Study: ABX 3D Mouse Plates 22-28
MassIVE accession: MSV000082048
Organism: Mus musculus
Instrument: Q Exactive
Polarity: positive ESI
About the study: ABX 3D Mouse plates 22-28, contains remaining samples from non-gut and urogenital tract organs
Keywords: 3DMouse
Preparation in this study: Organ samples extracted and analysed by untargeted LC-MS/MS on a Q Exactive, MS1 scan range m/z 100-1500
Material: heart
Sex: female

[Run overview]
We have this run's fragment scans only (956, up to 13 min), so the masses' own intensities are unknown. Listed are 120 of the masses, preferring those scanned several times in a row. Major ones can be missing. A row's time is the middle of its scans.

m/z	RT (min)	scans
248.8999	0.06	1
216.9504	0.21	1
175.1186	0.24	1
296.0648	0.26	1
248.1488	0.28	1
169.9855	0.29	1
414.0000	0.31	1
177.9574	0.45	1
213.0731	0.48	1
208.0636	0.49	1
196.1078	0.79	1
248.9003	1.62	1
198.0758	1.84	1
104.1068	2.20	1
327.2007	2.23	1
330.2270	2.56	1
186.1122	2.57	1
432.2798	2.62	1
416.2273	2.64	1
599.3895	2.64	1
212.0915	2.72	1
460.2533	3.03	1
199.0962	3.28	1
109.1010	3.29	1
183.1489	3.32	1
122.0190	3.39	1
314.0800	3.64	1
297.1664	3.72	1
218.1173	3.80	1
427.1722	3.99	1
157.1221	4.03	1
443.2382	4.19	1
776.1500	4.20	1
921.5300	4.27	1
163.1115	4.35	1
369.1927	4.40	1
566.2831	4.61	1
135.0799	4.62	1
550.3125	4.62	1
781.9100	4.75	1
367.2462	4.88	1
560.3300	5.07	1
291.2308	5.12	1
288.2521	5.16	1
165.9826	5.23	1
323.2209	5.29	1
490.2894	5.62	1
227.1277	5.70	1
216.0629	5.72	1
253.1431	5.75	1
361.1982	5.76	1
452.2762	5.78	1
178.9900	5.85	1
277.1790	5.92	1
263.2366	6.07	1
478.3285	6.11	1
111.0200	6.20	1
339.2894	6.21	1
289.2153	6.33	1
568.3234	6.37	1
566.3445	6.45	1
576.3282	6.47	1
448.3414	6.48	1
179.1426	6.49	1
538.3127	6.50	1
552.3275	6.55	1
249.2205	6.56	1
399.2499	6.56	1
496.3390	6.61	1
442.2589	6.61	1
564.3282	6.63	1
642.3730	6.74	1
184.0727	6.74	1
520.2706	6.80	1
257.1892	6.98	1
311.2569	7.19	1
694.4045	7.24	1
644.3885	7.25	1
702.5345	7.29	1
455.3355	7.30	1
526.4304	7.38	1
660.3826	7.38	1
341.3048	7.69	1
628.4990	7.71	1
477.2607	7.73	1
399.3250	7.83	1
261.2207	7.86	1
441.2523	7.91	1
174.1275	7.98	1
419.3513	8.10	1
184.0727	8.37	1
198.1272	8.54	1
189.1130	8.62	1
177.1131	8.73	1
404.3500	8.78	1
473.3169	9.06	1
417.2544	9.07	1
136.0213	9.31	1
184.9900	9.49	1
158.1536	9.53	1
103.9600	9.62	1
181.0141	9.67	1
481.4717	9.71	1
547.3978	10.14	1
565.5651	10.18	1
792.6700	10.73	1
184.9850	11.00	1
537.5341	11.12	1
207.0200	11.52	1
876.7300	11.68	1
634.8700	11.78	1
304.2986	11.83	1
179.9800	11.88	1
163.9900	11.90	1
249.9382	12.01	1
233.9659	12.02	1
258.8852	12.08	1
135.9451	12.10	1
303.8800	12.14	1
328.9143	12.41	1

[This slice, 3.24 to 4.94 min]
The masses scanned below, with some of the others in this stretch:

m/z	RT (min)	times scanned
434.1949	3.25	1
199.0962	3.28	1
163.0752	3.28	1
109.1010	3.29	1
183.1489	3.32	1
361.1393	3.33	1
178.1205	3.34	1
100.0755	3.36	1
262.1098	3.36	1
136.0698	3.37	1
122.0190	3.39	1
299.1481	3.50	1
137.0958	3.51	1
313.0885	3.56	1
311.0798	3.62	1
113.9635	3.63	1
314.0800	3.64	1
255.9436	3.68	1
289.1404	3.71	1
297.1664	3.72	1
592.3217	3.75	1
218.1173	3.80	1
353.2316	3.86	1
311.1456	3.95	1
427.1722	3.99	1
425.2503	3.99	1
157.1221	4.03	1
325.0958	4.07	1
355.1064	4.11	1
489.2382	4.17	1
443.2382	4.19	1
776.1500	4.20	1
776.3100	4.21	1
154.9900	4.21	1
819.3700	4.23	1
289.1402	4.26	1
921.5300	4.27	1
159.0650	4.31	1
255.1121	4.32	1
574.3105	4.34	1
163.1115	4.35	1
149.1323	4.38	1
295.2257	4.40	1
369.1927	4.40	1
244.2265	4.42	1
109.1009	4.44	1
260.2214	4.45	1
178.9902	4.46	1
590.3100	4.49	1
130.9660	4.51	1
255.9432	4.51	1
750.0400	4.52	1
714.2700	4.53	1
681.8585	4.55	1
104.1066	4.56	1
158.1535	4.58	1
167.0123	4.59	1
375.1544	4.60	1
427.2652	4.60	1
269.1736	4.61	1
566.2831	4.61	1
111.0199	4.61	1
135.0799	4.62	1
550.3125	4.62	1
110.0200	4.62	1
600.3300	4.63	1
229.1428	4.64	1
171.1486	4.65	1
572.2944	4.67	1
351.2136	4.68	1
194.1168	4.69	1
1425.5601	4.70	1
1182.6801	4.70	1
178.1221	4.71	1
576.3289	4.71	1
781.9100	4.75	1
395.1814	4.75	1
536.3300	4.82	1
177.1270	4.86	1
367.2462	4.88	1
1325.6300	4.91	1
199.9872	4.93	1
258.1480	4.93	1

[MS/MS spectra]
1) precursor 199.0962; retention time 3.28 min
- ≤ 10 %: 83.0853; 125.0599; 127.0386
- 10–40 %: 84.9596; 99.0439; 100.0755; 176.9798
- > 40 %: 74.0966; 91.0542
Tentative composition C10H15O4+. Much of the strong signal is not assigned to this ion.

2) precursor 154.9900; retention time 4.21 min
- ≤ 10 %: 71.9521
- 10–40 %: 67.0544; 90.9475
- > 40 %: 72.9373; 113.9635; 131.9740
Likely inorganic or metal-containing ion. (p = 0.80)

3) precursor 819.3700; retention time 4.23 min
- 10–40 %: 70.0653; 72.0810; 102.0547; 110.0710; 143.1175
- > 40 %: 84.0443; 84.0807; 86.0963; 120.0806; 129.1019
By mass alone: 143.1175 C7H15N2O+, 129.1019 C6H13N2O+, 120.0806 C8H10N+, 110.0710 C5H8N3+, 102.0547 C4H8NO2+, 86.0963 C5H12N+, 84.0807 C5H10N+, 84.0443 C4H6NO+, 72.0810 C4H10N+, 70.0653 C4H8N+.

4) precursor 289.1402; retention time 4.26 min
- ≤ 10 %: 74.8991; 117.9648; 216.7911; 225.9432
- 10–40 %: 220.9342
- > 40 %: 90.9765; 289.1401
Tentative composition C15H22NaO4+. This scan alone may not settle the call.

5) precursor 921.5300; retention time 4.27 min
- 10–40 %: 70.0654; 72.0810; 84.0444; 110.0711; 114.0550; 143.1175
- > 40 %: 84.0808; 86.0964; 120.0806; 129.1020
By mass alone: 143.1175 C7H15N2O+, 129.1020 C6H13N2O+, 120.0806 C8H10N+, 114.0550 C5H8NO2+, 110.0711 C5H8N3+, 86.0964 C5H12N+, 84.0808 C5H10N+, 84.0444 C4H6NO+, 72.0810 C4H10N+, 70.0654 C4H8N+.

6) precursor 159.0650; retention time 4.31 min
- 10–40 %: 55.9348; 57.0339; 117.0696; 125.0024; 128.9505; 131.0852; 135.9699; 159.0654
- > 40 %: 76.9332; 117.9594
Tentative composition C7H11O4+. This scan alone may not settle the call. Much of the strong signal is not assigned to this ion.

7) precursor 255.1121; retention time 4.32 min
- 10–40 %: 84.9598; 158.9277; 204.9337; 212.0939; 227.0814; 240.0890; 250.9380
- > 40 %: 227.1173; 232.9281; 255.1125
The ion is C15H15N2O2+. This scan alone may not settle the call.

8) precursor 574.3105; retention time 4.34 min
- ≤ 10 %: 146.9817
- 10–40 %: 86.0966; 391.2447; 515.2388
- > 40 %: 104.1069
A weak lead: LPC 18:2;O2, C26H50NO9P, [M+Na]+. (p = 0.79).
Peak assignments: m/z 86.0966 C5H12N+; m/z 104.1069 C5H14NO+; m/z 146.9817 C2H5NaO4P+; m/z 391.2447 C21H36NaO5+; m/z 515.2388 C23H41NaO9P+

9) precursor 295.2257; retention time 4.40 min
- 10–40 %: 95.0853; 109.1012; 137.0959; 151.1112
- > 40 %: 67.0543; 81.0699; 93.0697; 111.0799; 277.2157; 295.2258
Likely formula C18H30O3 ([M+H]+, ion C18H31O3+). (p = 0.96). Class: Fatty Acyls.
Peak assignments: m/z 67.0543 C5H7+; m/z 81.0699 C6H9+; m/z 93.0697 C7H9+; m/z 95.0853 C7H11+; m/z 109.1012 C8H13+; m/z 111.0799 C7H11O+; m/z 137.0959 C9H13O+; m/z 151.1112 C10H15O+; m/z 277.2157 C18H29O2+; m/z 295.2258 C18H31O3+ (precursor)

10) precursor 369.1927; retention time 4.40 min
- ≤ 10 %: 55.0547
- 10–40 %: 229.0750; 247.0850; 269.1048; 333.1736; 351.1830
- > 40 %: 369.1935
Losses from the precursor: H2O to 351.1830. By mass alone: 55.0547 C4H7+.

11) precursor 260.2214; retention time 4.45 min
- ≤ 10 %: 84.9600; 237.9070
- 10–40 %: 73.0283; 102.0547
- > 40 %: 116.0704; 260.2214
[M+H]+ of C14H29NO3; probably CCCCCCCCCCNC(C(=O)O)C(C)O or a near isomer. (p = 0.74).
Peak assignments: m/z 73.0283 C3H5O2+; m/z 102.0547 C4H8NO2+; m/z 116.0704 C5H10NO2+; m/z 260.2214 C14H30NO3+ (precursor)
Candidates for C14H29NO3 [M+H]+, with the chance of each: CCCCCCCCCCNC(C(=O)O)C(C)O 0.42; CCCCCCCCC(C)NC(C(=O)O)C(C)O 0.04; not listed 0.54

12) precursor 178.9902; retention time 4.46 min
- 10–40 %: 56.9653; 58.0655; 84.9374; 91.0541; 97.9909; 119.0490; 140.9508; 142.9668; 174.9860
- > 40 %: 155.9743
Likely inorganic or metal-containing ion. (p = 0.80)

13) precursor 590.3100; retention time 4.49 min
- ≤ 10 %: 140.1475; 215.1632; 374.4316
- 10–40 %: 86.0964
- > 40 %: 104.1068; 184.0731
Tentative composition C28H49NO10P+. (p = 0.75).
Peak assignments: m/z 86.0964 C5H12N+; m/z 104.1068 C5H14NO+; m/z 184.0731 C5H15NO4P+; m/z 215.1632 C12H23O3+

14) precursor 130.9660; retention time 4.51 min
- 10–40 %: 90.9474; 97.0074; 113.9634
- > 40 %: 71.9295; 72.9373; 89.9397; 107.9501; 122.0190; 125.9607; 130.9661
Probably not a sample metabolite as such: iron adduct ion, FeC2H5NO2+. (p = 0.97)

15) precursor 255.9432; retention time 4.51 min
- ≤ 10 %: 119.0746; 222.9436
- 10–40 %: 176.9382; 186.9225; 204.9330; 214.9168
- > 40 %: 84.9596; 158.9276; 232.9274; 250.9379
Likely inorganic or metal-containing ion. (p = 0.80)

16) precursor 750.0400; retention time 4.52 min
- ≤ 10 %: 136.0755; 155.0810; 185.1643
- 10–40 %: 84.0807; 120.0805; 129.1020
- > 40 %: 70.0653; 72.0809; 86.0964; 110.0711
By mass alone: 136.0755 C8H10NO+, 129.1020 C6H13N2O+, 120.0805 C8H10N+, 110.0711 C5H8N3+, 86.0964 C5H12N+, 84.0807 C5H10N+, 72.0809 C4H10N+, 70.0653 C4H8N+.

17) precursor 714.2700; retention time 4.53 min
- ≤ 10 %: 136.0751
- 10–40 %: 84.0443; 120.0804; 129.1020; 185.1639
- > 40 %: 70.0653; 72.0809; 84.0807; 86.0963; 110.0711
By mass alone: 129.1020 C6H13N2O+, 120.0804 C8H10N+, 110.0711 C5H8N3+, 86.0963 C5H12N+, 84.0807 C5H10N+, 84.0443 C4H6NO+, 72.0809 C4H10N+, 70.0653 C4H8N+. Formula candidates: C23H48N5O18S+ 0.39.

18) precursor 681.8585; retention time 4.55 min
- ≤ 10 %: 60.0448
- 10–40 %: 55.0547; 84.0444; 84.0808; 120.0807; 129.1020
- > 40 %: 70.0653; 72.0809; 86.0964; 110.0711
By mass alone: 129.1020 C6H13N2O+, 120.0807 C8H10N+, 110.0711 C5H8N3+, 86.0964 C5H12N+, 84.0808 C5H10N+, 84.0444 C4H6NO+, 72.0809 C4H10N+, 70.0653 C4H8N+, 60.0448 C2H6NO+, 55.0547 C4H7+.

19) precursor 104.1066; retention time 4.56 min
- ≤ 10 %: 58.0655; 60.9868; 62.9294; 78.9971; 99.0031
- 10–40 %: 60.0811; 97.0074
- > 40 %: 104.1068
The ion is C5H14NO+.

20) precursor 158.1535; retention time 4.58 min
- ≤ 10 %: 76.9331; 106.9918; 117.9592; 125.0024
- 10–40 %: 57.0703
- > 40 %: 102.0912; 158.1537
Likely formula C9H19NO ([M+H]+, ion C9H20NO+). This scan alone may not settle the call. (p = 0.87).
Peak assignments: m/z 57.0703 C4H9+; m/z 102.0912 C5H12NO+; m/z 158.1537 C9H20NO+ (precursor)

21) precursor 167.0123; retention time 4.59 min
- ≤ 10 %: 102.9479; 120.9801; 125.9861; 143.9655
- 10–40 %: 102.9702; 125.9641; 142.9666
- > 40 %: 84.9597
Likely inorganic or metal-containing ion. (p = 0.80)

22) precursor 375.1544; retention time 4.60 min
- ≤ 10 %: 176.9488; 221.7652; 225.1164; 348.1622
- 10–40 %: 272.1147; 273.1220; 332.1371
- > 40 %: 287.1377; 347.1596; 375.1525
Likely formula C19H22N2O6 ([M+H]+, ion C19H23N2O6+). (p = 0.86).
Peak assignments: m/z 272.1147 C15H16N2O3+•; m/z 287.1377 C16H19N2O3+; m/z 332.1371 C17H20N2O5+•; m/z 347.1596 C18H23N2O5+; m/z 375.1525 C19H23N2O6+ (precursor)
Candidates for C19H22N2O6 [M+H]+, with the chance of each: Cc1c(C=O)[nH]c(Cc2[nH]c(C=O)c(C)c2CCC(=O)O)c1CCC(=O)O 0.27; COC(=O)CCc1c(C=O)[nH]c(C=C2NC(=O)C(CCC(=O)O)=C2C)c1C (in silico) 0.04; COC(=O)CCc1c(C=C2NC(=O)C(C)=C2CCC(=O)O)[nH]c(C=O)c1C (in silico) 0.03; not listed 0.66

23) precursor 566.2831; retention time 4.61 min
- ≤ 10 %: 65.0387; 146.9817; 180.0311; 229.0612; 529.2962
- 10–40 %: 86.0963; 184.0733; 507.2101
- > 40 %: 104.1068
Losses from the precursor: C3H9N to 507.2101. By mass alone: 104.1068 C5H14NO+, 86.0963 C5H12N+, 65.0387 C5H5+.

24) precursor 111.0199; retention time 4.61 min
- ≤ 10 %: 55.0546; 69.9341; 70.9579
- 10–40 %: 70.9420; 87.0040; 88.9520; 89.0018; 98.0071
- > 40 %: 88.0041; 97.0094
Unassigned.

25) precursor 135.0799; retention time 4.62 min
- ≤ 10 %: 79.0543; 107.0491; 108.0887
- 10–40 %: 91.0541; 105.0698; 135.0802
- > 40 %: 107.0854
Likely formula C9H10O ([M+H]+, ion C9H11O+). (p = 0.88). Class: Benzene and substituted derivatives.
Peak assignments: m/z 79.0543 C6H7+; m/z 91.0541 C7H7+; m/z 105.0698 C8H9+; m/z 107.0491 C7H7O+; m/z 107.0854 C8H11+; m/z 135.0802 C9H11O+ (precursor)
Candidates for C9H10O [M+H]+, with the chance of each: 3,4-Dimethylbenzaldehyde, Cc1ccc(C=O)cc1C 0.15; 2,4-Dimethylbenzaldehyde, Cc1ccc(C=O)c(C)c1 0.07; 3,5-Dimethylbenzaldehyde, Cc1cc(C)cc(C=O)c1 0.04; not listed 0.74

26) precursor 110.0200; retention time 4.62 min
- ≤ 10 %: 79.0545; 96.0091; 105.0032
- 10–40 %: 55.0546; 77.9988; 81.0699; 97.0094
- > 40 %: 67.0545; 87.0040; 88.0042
Likely inorganic or metal-containing ion. (p = 0.91)

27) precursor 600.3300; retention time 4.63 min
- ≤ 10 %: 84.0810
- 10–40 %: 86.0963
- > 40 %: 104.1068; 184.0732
Likely formula C30H50NO9P ([M+H]+, ion C30H51NO9P+). (p = 0.71). Class: Glycerophospholipids.
Peak assignments: m/z 84.0810 C5H10N+; m/z 86.0963 C5H12N+; m/z 104.1068 C5H14NO+; m/z 184.0732 C5H15NO4P+

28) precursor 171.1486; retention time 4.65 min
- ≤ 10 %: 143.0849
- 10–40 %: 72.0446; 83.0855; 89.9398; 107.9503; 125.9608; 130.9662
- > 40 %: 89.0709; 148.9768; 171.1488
Tentative composition C9H19N2O+.

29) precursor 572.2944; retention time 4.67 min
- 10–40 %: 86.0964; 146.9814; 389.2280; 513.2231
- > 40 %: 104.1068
Tentative composition C26H48NNaO9P+. (p = 0.56).
Peak assignments: m/z 86.0964 C5H12N+; m/z 104.1068 C5H14NO+; m/z 146.9814 C2H5NaO4P+; m/z 513.2231 C23H39NaO9P+

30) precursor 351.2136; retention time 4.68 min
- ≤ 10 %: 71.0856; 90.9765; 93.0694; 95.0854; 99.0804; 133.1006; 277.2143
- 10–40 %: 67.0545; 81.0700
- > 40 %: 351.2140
Tentative composition C18H32NaO5+. This scan alone may not settle the call. (p = 0.71).
Peak assignments: m/z 67.0545 C5H7+; m/z 71.0856 C5H11+; m/z 81.0700 C6H9+; m/z 93.0694 C7H9+; m/z 95.0854 C7H11+; m/z 99.0804 C6H11O+; m/z 133.1006 C10H13+; m/z 277.2143 C16H30NaO2+; m/z 351.2140 C18H32NaO5+ (precursor)

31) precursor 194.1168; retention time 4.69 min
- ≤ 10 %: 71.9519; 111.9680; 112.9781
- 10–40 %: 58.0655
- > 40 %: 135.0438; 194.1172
Likely formula C11H16NO2 ([M]+, ion C11H16NO2+). (p = 0.79).
Peak assignments: m/z 58.0655 C3H8N+; m/z 135.0438 C8H7O2+; m/z 194.1172 C11H16NO2+ (precursor)
Candidates for C11H16NO2 [M]+, with the chance of each: (4-carboxyphenyl)methyl-trimethylazanium, C[N+](C)(C)Cc1ccc(C(=O)O)cc1 0.48; (3-carboxyphenyl)methyl-trimethylazanium, C[N+](C)(C)Cc1cccc(C(=O)O)c1 0.03; not listed 0.49

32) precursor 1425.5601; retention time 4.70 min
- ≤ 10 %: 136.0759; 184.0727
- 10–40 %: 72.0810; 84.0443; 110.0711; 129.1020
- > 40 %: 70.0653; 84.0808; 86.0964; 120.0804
By mass alone: 136.0759 C8H10NO+, 129.1020 C6H13N2O+, 120.0804 C8H10N+, 110.0711 C5H8N3+, 86.0964 C5H12N+, 84.0808 C5H10N+, 84.0443 C4H6NO+, 72.0810 C4H10N+, 70.0653 C4H8N+.

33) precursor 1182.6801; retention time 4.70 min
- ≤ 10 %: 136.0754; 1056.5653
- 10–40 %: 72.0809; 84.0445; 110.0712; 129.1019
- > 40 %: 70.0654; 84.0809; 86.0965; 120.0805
By mass alone: 136.0754 C8H10NO+, 129.1019 C6H13N2O+, 120.0805 C8H10N+, 110.0712 C5H8N3+, 86.0965 C5H12N+, 84.0809 C5H10N+, 84.0445 C4H6NO+, 72.0809 C4H10N+, 70.0654 C4H8N+.

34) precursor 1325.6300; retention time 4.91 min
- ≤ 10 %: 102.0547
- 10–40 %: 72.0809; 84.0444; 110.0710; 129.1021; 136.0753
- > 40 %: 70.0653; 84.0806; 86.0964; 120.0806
By mass alone: 136.0753 C8H10NO+, 129.1021 C6H13N2O+, 120.0806 C8H10N+, 110.0710 C5H8N3+, 102.0547 C4H8NO2+, 86.0964 C5H12N+, 84.0806 C5H10N+, 84.0444 C4H6NO+, 72.0809 C4H10N+, 70.0653 C4H8N+.

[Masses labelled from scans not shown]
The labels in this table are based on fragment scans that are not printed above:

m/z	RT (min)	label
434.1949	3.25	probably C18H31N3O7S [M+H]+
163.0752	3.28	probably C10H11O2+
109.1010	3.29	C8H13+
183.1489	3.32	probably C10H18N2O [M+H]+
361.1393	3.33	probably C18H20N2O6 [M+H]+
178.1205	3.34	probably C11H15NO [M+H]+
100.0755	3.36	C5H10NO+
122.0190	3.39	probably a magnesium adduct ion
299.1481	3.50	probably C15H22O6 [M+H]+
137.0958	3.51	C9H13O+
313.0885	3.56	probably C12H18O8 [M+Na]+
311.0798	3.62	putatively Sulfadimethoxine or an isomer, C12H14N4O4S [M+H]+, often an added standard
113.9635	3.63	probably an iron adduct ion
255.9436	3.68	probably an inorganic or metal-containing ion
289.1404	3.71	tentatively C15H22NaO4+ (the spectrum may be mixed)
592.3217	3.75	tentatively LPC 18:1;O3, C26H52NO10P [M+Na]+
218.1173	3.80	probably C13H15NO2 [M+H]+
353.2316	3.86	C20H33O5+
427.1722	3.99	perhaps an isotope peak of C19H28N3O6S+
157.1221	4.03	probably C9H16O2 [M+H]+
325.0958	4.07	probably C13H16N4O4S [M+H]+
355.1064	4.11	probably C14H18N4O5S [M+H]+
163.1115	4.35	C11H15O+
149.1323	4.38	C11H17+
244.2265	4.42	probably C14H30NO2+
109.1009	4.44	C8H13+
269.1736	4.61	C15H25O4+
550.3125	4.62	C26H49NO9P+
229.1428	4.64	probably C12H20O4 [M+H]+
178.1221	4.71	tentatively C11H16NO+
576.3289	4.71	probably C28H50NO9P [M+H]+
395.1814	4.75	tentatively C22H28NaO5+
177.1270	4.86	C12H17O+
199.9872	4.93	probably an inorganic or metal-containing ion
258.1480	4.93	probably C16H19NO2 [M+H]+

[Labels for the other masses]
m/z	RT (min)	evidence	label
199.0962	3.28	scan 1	tentatively C10H15O4+ (the spectrum may be mixed)
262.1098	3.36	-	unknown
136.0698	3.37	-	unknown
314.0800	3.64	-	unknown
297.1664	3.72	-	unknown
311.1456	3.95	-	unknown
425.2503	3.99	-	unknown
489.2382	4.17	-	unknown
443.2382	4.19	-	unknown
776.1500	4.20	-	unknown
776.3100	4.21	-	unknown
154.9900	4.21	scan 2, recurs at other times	probably an inorganic or metal-containing ion (perhaps background, or a peak's tail)
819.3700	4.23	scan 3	unknown
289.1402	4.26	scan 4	tentatively C15H22NaO4+
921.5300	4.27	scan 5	unknown
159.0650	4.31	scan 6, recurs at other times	tentatively C7H11O4+ (the spectrum may be mixed) (perhaps background, or a peak's tail)
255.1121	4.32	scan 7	probably C15H15N2O2+
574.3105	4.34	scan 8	tentatively LPC 18:2;O2, C26H50NO9P [M+Na]+
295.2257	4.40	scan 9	probably C18H30O3 [M+H]+
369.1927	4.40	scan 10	unknown
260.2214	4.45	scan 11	likely CCCCCCCCCCNC(C(=O)O)C(C)O or an isomer, C14H29NO3 [M+H]+
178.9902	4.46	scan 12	probably an inorganic or metal-containing ion
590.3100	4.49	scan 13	tentatively C28H49NO10P+
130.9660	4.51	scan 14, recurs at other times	probably an iron adduct ion (perhaps background, or a peak's tail)
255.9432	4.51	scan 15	probably an inorganic or metal-containing ion
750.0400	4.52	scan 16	unknown
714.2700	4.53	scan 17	unknown
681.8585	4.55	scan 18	unknown
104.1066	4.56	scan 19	probably C5H14NO+
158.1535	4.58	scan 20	probably C9H19NO [M+H]+
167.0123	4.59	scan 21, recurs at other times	probably an inorganic or metal-containing ion (perhaps background, or a peak's tail)
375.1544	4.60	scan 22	probably C19H22N2O6 [M+H]+
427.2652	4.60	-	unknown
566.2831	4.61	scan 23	unknown
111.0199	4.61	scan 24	unknown
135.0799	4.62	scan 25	probably C9H10O [M+H]+
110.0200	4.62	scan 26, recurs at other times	probably an inorganic or metal-containing ion (perhaps background, or a peak's tail)
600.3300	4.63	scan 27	probably C30H50NO9P [M+H]+
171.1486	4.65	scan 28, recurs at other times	tentatively C9H19N2O+ (perhaps background, or a peak's tail)
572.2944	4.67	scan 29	tentatively C26H48NNaO9P+
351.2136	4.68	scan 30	tentatively C18H32NaO5+
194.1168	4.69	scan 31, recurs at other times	probably C11H16NO2 [M]+ (perhaps background, or a peak's tail)
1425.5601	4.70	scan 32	unknown
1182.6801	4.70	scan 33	unknown
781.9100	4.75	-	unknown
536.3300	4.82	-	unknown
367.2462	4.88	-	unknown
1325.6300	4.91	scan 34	unknown